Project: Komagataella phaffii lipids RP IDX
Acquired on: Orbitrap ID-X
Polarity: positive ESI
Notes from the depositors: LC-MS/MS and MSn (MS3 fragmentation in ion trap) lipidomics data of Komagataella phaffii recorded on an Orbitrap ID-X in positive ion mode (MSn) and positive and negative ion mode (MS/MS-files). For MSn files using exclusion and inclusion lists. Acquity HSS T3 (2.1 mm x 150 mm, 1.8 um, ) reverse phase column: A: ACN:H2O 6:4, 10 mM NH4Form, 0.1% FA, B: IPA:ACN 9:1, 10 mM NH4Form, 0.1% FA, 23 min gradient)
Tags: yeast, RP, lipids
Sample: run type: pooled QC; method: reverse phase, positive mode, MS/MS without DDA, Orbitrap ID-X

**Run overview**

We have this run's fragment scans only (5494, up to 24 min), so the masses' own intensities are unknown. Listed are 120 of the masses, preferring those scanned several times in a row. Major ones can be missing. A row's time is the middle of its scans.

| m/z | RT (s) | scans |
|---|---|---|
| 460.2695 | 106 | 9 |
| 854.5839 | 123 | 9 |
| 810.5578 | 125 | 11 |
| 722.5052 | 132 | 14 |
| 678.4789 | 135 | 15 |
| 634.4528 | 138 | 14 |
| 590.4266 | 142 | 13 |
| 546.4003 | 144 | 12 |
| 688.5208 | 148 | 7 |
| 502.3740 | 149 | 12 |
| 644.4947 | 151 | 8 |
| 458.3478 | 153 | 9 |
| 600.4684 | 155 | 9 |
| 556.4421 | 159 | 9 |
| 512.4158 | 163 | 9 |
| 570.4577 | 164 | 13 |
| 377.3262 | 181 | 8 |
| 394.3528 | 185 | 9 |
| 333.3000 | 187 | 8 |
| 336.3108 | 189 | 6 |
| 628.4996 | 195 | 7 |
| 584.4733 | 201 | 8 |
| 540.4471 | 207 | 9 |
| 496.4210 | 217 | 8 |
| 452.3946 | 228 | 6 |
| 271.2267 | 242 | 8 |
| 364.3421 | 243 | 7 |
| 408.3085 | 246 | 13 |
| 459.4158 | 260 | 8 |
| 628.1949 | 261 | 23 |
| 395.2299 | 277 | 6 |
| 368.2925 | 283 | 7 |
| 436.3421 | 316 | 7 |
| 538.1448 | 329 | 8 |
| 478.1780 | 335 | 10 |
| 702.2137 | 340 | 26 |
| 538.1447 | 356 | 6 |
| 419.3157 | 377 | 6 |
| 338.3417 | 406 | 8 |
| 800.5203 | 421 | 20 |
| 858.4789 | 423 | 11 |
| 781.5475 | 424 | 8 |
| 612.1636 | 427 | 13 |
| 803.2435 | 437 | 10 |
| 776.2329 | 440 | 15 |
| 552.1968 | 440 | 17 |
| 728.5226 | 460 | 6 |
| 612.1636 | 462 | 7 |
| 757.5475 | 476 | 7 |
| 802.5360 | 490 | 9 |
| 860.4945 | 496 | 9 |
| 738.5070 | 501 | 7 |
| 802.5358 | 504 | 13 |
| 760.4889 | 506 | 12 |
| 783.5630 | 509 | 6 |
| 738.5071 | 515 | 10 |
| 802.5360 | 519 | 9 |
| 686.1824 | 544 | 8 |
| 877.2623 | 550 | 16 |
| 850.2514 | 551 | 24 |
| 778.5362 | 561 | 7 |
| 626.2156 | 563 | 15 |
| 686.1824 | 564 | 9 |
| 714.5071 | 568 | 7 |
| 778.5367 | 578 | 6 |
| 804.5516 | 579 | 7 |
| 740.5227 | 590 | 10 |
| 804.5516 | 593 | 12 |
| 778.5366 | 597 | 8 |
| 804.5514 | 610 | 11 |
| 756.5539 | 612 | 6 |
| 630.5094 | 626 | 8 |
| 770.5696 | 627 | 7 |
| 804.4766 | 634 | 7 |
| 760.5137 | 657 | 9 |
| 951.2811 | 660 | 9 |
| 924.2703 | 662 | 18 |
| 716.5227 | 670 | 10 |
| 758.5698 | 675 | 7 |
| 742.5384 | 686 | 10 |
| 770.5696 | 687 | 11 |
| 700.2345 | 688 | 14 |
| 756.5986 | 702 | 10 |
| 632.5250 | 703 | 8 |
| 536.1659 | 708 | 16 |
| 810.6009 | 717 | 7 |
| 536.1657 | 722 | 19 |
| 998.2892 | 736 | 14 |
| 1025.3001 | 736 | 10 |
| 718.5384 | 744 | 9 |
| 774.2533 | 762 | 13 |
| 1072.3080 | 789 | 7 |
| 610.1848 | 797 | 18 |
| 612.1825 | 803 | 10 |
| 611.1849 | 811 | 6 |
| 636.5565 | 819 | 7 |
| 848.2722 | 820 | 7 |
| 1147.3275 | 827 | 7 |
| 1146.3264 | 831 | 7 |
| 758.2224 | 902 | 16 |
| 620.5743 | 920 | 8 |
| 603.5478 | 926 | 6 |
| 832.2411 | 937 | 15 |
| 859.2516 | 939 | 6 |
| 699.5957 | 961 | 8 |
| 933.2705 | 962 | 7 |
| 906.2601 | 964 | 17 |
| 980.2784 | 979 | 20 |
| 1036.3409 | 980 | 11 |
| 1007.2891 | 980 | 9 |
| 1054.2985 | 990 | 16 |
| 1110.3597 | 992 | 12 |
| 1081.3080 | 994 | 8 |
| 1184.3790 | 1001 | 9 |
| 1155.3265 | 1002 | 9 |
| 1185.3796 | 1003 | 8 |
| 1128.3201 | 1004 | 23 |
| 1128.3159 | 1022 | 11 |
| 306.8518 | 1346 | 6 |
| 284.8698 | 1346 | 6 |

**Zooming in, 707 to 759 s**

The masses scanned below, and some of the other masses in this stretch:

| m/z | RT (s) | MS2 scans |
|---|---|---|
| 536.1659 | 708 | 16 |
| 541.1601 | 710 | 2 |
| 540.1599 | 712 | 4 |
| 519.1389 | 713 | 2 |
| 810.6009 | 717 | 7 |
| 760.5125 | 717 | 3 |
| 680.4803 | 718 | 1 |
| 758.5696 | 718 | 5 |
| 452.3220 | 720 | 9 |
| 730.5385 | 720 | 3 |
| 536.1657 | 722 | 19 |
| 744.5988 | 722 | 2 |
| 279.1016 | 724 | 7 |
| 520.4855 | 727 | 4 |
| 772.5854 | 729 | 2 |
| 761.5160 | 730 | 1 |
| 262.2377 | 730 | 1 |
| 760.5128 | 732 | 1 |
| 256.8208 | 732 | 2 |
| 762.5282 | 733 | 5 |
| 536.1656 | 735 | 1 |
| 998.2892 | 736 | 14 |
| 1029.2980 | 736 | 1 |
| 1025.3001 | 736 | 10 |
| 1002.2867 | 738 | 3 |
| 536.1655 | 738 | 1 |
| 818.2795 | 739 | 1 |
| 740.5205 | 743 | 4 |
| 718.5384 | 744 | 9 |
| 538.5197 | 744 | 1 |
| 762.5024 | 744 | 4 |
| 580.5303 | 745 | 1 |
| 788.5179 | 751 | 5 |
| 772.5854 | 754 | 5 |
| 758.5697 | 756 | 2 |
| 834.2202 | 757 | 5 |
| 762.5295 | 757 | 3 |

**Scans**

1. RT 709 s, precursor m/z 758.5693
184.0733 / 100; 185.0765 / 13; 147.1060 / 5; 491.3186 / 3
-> Level 3: PC 34:2 | C42H80NO8P | [M+H]+.
Peak formulas, by exact mass:
  184.0733: C5H15NO4P+

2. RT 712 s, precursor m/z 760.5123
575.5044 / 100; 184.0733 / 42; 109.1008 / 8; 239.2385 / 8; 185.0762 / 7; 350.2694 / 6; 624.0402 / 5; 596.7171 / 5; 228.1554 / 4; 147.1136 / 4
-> Fragments are those of a phosphatidylserine. Mass fits PS 34:2, C40H74NO10P, as [M+H]+.
Peak formulas, by exact mass:
  109.1008: C8H13+

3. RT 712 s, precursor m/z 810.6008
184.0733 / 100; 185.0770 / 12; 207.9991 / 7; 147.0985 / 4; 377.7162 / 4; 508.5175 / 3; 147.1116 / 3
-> Fragments are those of a phosphatidylcholine. Mass fits PC 38:4, C46H84NO8P, as [M+H]+. Only the total of carbons and double bonds is known.
Peak formulas, by exact mass:
  184.0733: C5H15NO4P+

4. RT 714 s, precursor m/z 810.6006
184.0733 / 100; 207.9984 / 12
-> [M+H]+ of PC 38:4, C46H84NO8P (rule-based lipid annotation).
Peak formulas, by exact mass:
  184.0733: C5H15NO4P+

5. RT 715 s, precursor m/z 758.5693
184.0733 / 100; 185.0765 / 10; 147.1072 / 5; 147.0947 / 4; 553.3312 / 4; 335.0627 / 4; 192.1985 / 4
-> Level 3: PC 34:2 | C42H80NO8P | [M+H]+.
Peak formulas, by exact mass:
  184.0733: C5H15NO4P+

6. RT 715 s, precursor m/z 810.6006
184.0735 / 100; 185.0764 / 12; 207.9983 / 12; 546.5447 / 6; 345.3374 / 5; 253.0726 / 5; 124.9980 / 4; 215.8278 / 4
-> phosphatidylcholine; PC 38:4; C46H84NO8P; [M+H]+.
Peak formulas, by exact mass:
  184.0735: C5H15NO4P+

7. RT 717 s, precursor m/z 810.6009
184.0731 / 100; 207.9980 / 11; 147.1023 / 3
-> Level 3: PC 38:4 | C46H84NO8P | [M+H]+.
Peak formulas, by exact mass:
  184.0731: C5H15NO4P+

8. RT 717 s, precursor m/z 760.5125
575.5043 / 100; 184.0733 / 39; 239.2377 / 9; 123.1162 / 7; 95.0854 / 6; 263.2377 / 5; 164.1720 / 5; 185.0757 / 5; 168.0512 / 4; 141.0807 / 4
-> Level 3: PS 34:2 | C40H74NO10P | [M+H]+.
Peak formulas, by exact mass:
  95.0854: C7H11+
  123.1162: C9H15+

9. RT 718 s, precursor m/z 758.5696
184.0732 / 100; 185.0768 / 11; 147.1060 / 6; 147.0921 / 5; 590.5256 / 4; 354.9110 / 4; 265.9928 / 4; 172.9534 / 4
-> [M+H]+ of PC 34:2, C42H80NO8P (rule-based lipid annotation).
Peak formulas, by exact mass:
  184.0732: C5H15NO4P+
  590.5256: C34H73NO4P+

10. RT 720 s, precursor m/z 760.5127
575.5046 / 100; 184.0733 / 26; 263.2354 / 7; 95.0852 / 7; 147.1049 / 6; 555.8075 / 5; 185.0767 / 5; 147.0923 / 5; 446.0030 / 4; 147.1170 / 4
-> Lipid: PS 34:2 (C40H74NO10P, [M+H]+).
Peak formulas, by exact mass:
  95.0852: C7H11+
  147.1170: C11H15+

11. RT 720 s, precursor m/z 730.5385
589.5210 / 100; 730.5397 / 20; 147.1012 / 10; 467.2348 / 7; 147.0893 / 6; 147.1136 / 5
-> phosphatidylethanolamine; PE 35:2; C40H76NO8P; [M+H]+.
Peak formulas, by exact mass:
  147.1012: C7H15O3+
  730.5397: C40H77NO8P+ precursor

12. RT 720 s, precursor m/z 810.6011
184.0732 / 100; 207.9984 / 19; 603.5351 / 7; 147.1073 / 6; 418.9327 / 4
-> PC 38:4, C46H84NO8P, [M+H]+; phosphatidylcholine by its class-specific fragments.
Peak formulas, by exact mass:
  184.0732: C5H15NO4P+
  603.5351: C39H71O4+

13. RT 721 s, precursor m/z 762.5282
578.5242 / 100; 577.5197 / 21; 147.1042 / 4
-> The ion is C40H77NO10P+. Likely class: Glycerophospholipids.
Peak formulas, by exact mass:
  577.5197: C37H69O4+

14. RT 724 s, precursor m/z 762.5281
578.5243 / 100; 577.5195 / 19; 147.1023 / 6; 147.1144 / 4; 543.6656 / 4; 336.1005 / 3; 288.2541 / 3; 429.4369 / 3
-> The ion is C40H77NO10P+. Likely class: Glycerophospholipids.
Peak formulas, by exact mass:
  577.5195: C37H69O4+

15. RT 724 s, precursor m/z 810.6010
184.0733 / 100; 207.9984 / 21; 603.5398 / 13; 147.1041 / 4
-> Fragments are those of a phosphatidylcholine. Mass fits PC 38:4, C46H84NO8P, as [M+H]+.
Peak formulas, by exact mass:
  184.0733: C5H15NO4P+

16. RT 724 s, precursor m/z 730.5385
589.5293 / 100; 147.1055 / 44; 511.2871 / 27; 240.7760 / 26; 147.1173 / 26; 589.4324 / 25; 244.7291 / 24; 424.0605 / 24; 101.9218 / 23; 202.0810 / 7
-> Tentative composition C40H77NO8P+. This scan alone may not settle the call.

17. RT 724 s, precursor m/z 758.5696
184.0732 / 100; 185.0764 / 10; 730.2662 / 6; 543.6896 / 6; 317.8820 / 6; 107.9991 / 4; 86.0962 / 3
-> PC 34:2, C42H80NO8P, [M+H]+; phosphatidylcholine by its class-specific fragments. Only the total of carbons and double bonds is known.
Peak formulas, by exact mass:
  184.0732: C5H15NO4P+

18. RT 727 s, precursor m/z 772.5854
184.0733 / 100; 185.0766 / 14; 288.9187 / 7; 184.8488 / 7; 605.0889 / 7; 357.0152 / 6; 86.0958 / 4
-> The ion is C43H83NO8P+. Likely class: Glycerophospholipids.
Peak formulas, by exact mass:
  184.0733: C5H15NO4P+

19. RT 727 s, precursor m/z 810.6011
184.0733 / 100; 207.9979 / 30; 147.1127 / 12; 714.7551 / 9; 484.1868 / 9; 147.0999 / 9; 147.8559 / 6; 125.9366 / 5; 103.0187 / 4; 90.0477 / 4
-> Fragments are those of a phosphatidylcholine. Mass fits PC 38:4, C46H84NO8P, as [M+H]+.
Peak formulas, by exact mass:
  184.0733: C5H15NO4P+

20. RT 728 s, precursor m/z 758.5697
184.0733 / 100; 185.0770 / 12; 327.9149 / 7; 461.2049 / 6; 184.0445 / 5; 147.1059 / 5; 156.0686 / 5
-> Lipid: PC 34:2 (C42H80NO8P, [M+H]+).
Peak formulas, by exact mass:
  184.0733: C5H15NO4P+

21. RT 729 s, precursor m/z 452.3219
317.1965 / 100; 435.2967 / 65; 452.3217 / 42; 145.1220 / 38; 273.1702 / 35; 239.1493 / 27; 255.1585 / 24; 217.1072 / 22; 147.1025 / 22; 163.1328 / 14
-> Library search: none. No formula scored well. Fragments with one fitting formula: 163.1328 C8H19O3+, 145.1220 C8H17O2+.

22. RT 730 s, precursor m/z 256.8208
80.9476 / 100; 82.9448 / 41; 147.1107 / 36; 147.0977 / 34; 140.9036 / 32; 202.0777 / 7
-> Reads as inorganic or metal-containing ion.

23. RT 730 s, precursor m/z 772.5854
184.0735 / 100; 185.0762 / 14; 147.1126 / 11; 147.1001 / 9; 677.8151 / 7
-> The ion is C43H83NO8P+. Likely class: Glycerophospholipids.
Peak formulas, by exact mass:
  184.0735: C5H15NO4P+

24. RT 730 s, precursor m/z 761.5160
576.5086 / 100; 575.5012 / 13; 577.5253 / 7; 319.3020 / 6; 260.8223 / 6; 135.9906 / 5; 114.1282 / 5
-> Tentative composition C40H75NO10P+. Likely class: Glycerophospholipids. What was isolated is the M+1 isotope of that ion.

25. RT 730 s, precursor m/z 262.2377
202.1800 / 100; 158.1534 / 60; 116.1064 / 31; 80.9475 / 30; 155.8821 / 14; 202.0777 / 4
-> Likely formula C14H31NO3 ([M+H]+, ion C14H32NO3+).
Peak formulas, by exact mass:
  116.1064: C6H14NO+
  158.1534: C9H20NO+
  202.1800: C11H24NO2+ (C3H8O lost)
Ranked candidates for C14H31NO3 [M+H]+:
  2-ethoxy-N,N-bis(2-propan-2-yloxyethyl)ethanamine, CCOCCN(CCOC(C)C)CCOC(C)C 0.09
  CCCOCCN(CCOCC)CCOCCC (in silico) 0.08
  something else 0.83

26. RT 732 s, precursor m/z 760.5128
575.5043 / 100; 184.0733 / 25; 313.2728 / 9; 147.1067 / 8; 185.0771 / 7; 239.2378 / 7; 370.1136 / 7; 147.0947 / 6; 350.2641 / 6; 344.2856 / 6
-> Level 3: PS 34:2 | C40H74NO10P | [M+H]+.
Peak formulas, by exact mass:
  313.2728: C19H37O3+

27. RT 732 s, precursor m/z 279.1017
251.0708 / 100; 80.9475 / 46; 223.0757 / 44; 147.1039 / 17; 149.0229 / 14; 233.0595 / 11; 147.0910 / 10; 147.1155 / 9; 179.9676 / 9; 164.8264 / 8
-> Tentative composition C18H15O3+.
Peak formulas, by exact mass:
  149.0229: C8H5O3+
  223.0757: C15H11O2+ (C3H4O lost)
  233.0595: C16H9O2+ (C2H6O lost)
  251.0708: C16H11O3+ (C2H4 lost)

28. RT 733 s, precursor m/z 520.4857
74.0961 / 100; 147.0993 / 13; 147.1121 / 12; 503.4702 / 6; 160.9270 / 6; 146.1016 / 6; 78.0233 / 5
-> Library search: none. No formula scored well. Fragments with one fitting formula: 147.1121 C6H15N2O2+, 74.0961 C4H12N+.

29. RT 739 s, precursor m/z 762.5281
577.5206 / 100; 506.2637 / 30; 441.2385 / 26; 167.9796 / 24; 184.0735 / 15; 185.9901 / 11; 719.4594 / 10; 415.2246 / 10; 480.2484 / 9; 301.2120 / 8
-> Level 3: PS 34:1 | C40H76NO10P | [M+H]+.
Peak formulas, by exact mass:
  415.2246: C21H36O6P+
  506.2637: C24H43O9P+•

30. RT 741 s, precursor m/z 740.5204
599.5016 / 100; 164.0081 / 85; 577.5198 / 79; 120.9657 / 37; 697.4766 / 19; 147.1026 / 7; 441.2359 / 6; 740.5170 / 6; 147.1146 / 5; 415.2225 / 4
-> Likely formula C39H76NO8P ([M+Na]+, ion C39H76NNaO8P+). Likely class: Glycerophospholipids.
Peak formulas, by exact mass:
  164.0081: C2H8NNaO4P+
  415.2225: C21H36O6P+
  441.2359: C21H39NaO6P+
  599.5016: C37H68NaO4+
  697.4766: C37H71NaO8P+ (C2H5N lost)
  740.5170: C39H76NNaO8P+ precursor

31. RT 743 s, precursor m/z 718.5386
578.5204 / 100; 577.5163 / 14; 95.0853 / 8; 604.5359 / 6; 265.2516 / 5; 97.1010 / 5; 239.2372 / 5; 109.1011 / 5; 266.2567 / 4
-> Appears at about the same time as scan 30, and the two masses fit one molecule, C39H76NO8P, as [M+Na]+ there and [M+H]+ here. So this ion is probably C39H77NO8P+.

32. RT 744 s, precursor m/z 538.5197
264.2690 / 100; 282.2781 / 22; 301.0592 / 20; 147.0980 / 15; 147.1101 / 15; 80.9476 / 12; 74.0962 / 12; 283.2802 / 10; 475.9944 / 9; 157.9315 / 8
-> The fragments point to ceramide: Cer 18:1;O2/16:0, C34H67NO3, [M+H]+.
Peak formulas, by exact mass:
  74.0962: C4H12N+
  264.2690: C18H34N+
  282.2781: C18H36NO+

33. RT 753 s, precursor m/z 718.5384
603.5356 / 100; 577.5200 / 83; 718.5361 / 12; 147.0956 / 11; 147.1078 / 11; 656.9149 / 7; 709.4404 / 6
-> This mass peaks at the same time as that of scan 30, and together they fit one molecule, C39H76NO8P, as [M+Na]+ there and [M+H]+ here. phosphatidylethanolamine; PE 34:1; C39H76NO8P; [M+H]+.

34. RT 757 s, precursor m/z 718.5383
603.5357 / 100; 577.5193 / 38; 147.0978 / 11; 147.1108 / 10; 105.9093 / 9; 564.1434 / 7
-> This mass peaks at the same time as that of scan 30, and together they fit one molecule, C39H76NO8P, as [M+Na]+ there and [M+H]+ here. PE 34:1, C39H76NO8P, [M+H]+; phosphatidylethanolamine by its class-specific fragments.
Peak formulas, by exact mass:
  577.5193: C37H69O4+

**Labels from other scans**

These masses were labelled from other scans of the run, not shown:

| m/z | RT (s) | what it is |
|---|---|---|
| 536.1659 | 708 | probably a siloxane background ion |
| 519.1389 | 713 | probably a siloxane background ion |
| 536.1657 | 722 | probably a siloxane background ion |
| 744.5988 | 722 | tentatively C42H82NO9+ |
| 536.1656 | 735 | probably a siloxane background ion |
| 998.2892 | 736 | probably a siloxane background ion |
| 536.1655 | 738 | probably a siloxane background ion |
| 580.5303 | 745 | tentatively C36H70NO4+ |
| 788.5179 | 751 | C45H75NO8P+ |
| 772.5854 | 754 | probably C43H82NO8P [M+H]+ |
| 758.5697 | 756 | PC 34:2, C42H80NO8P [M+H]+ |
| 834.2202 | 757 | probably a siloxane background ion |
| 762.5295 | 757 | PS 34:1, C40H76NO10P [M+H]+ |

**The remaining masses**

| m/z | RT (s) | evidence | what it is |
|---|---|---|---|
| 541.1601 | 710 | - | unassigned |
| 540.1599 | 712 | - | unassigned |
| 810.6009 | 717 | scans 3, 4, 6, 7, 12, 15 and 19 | PC 38:4, C46H84NO8P [M+H]+ |
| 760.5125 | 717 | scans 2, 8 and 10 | PS 34:2, C40H74NO10P [M+H]+ |
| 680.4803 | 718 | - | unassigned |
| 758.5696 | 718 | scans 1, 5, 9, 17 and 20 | PC 34:2, C42H80NO8P [M+H]+ |
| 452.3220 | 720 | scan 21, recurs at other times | unassigned (perhaps background, or a peak's tail) |
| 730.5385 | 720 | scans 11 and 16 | PE 35:2, C40H76NO8P [M+H]+ |
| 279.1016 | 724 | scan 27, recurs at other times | tentatively C18H15O3+ (perhaps background, or a peak's tail) |
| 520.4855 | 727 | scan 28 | unassigned |
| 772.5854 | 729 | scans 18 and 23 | C43H83NO8P+ |
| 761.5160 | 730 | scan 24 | perhaps an isotope peak of C40H75NO10P+ |
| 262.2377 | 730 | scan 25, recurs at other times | probably C14H31NO3 [M+H]+ (perhaps background, or a peak's tail) |
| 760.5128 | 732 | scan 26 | PS 34:2, C40H74NO10P [M+H]+ |
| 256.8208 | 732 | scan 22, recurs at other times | probably an inorganic or metal-containing ion (perhaps background, or a peak's tail) |
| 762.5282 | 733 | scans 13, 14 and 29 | PS 34:1, C40H76NO10P [M+H]+ |
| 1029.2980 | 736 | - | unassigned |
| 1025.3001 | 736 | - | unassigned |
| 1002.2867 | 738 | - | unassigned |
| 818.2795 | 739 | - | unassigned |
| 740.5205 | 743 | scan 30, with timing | probably [M+Na]+ of the molecule that gives 718.5384 (PE 34:1) |
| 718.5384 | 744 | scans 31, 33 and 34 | PE 34:1, C39H76NO8P [M+H]+ |
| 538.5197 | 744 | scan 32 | Cer 18:1;O2/16:0, C34H67NO3 [M+H]+ |
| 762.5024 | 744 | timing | probably [M+2Na-H]+ of the molecule that gives 718.5384 (PE 34:1) |

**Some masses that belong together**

- At 744 s, 3 masses probably come from one molecule, PE 34:1 (C39H76NO8P): 718.5384 [M+H]+, 740.5205 [M+Na]+ and 762.5024 [M+2Na-H]+.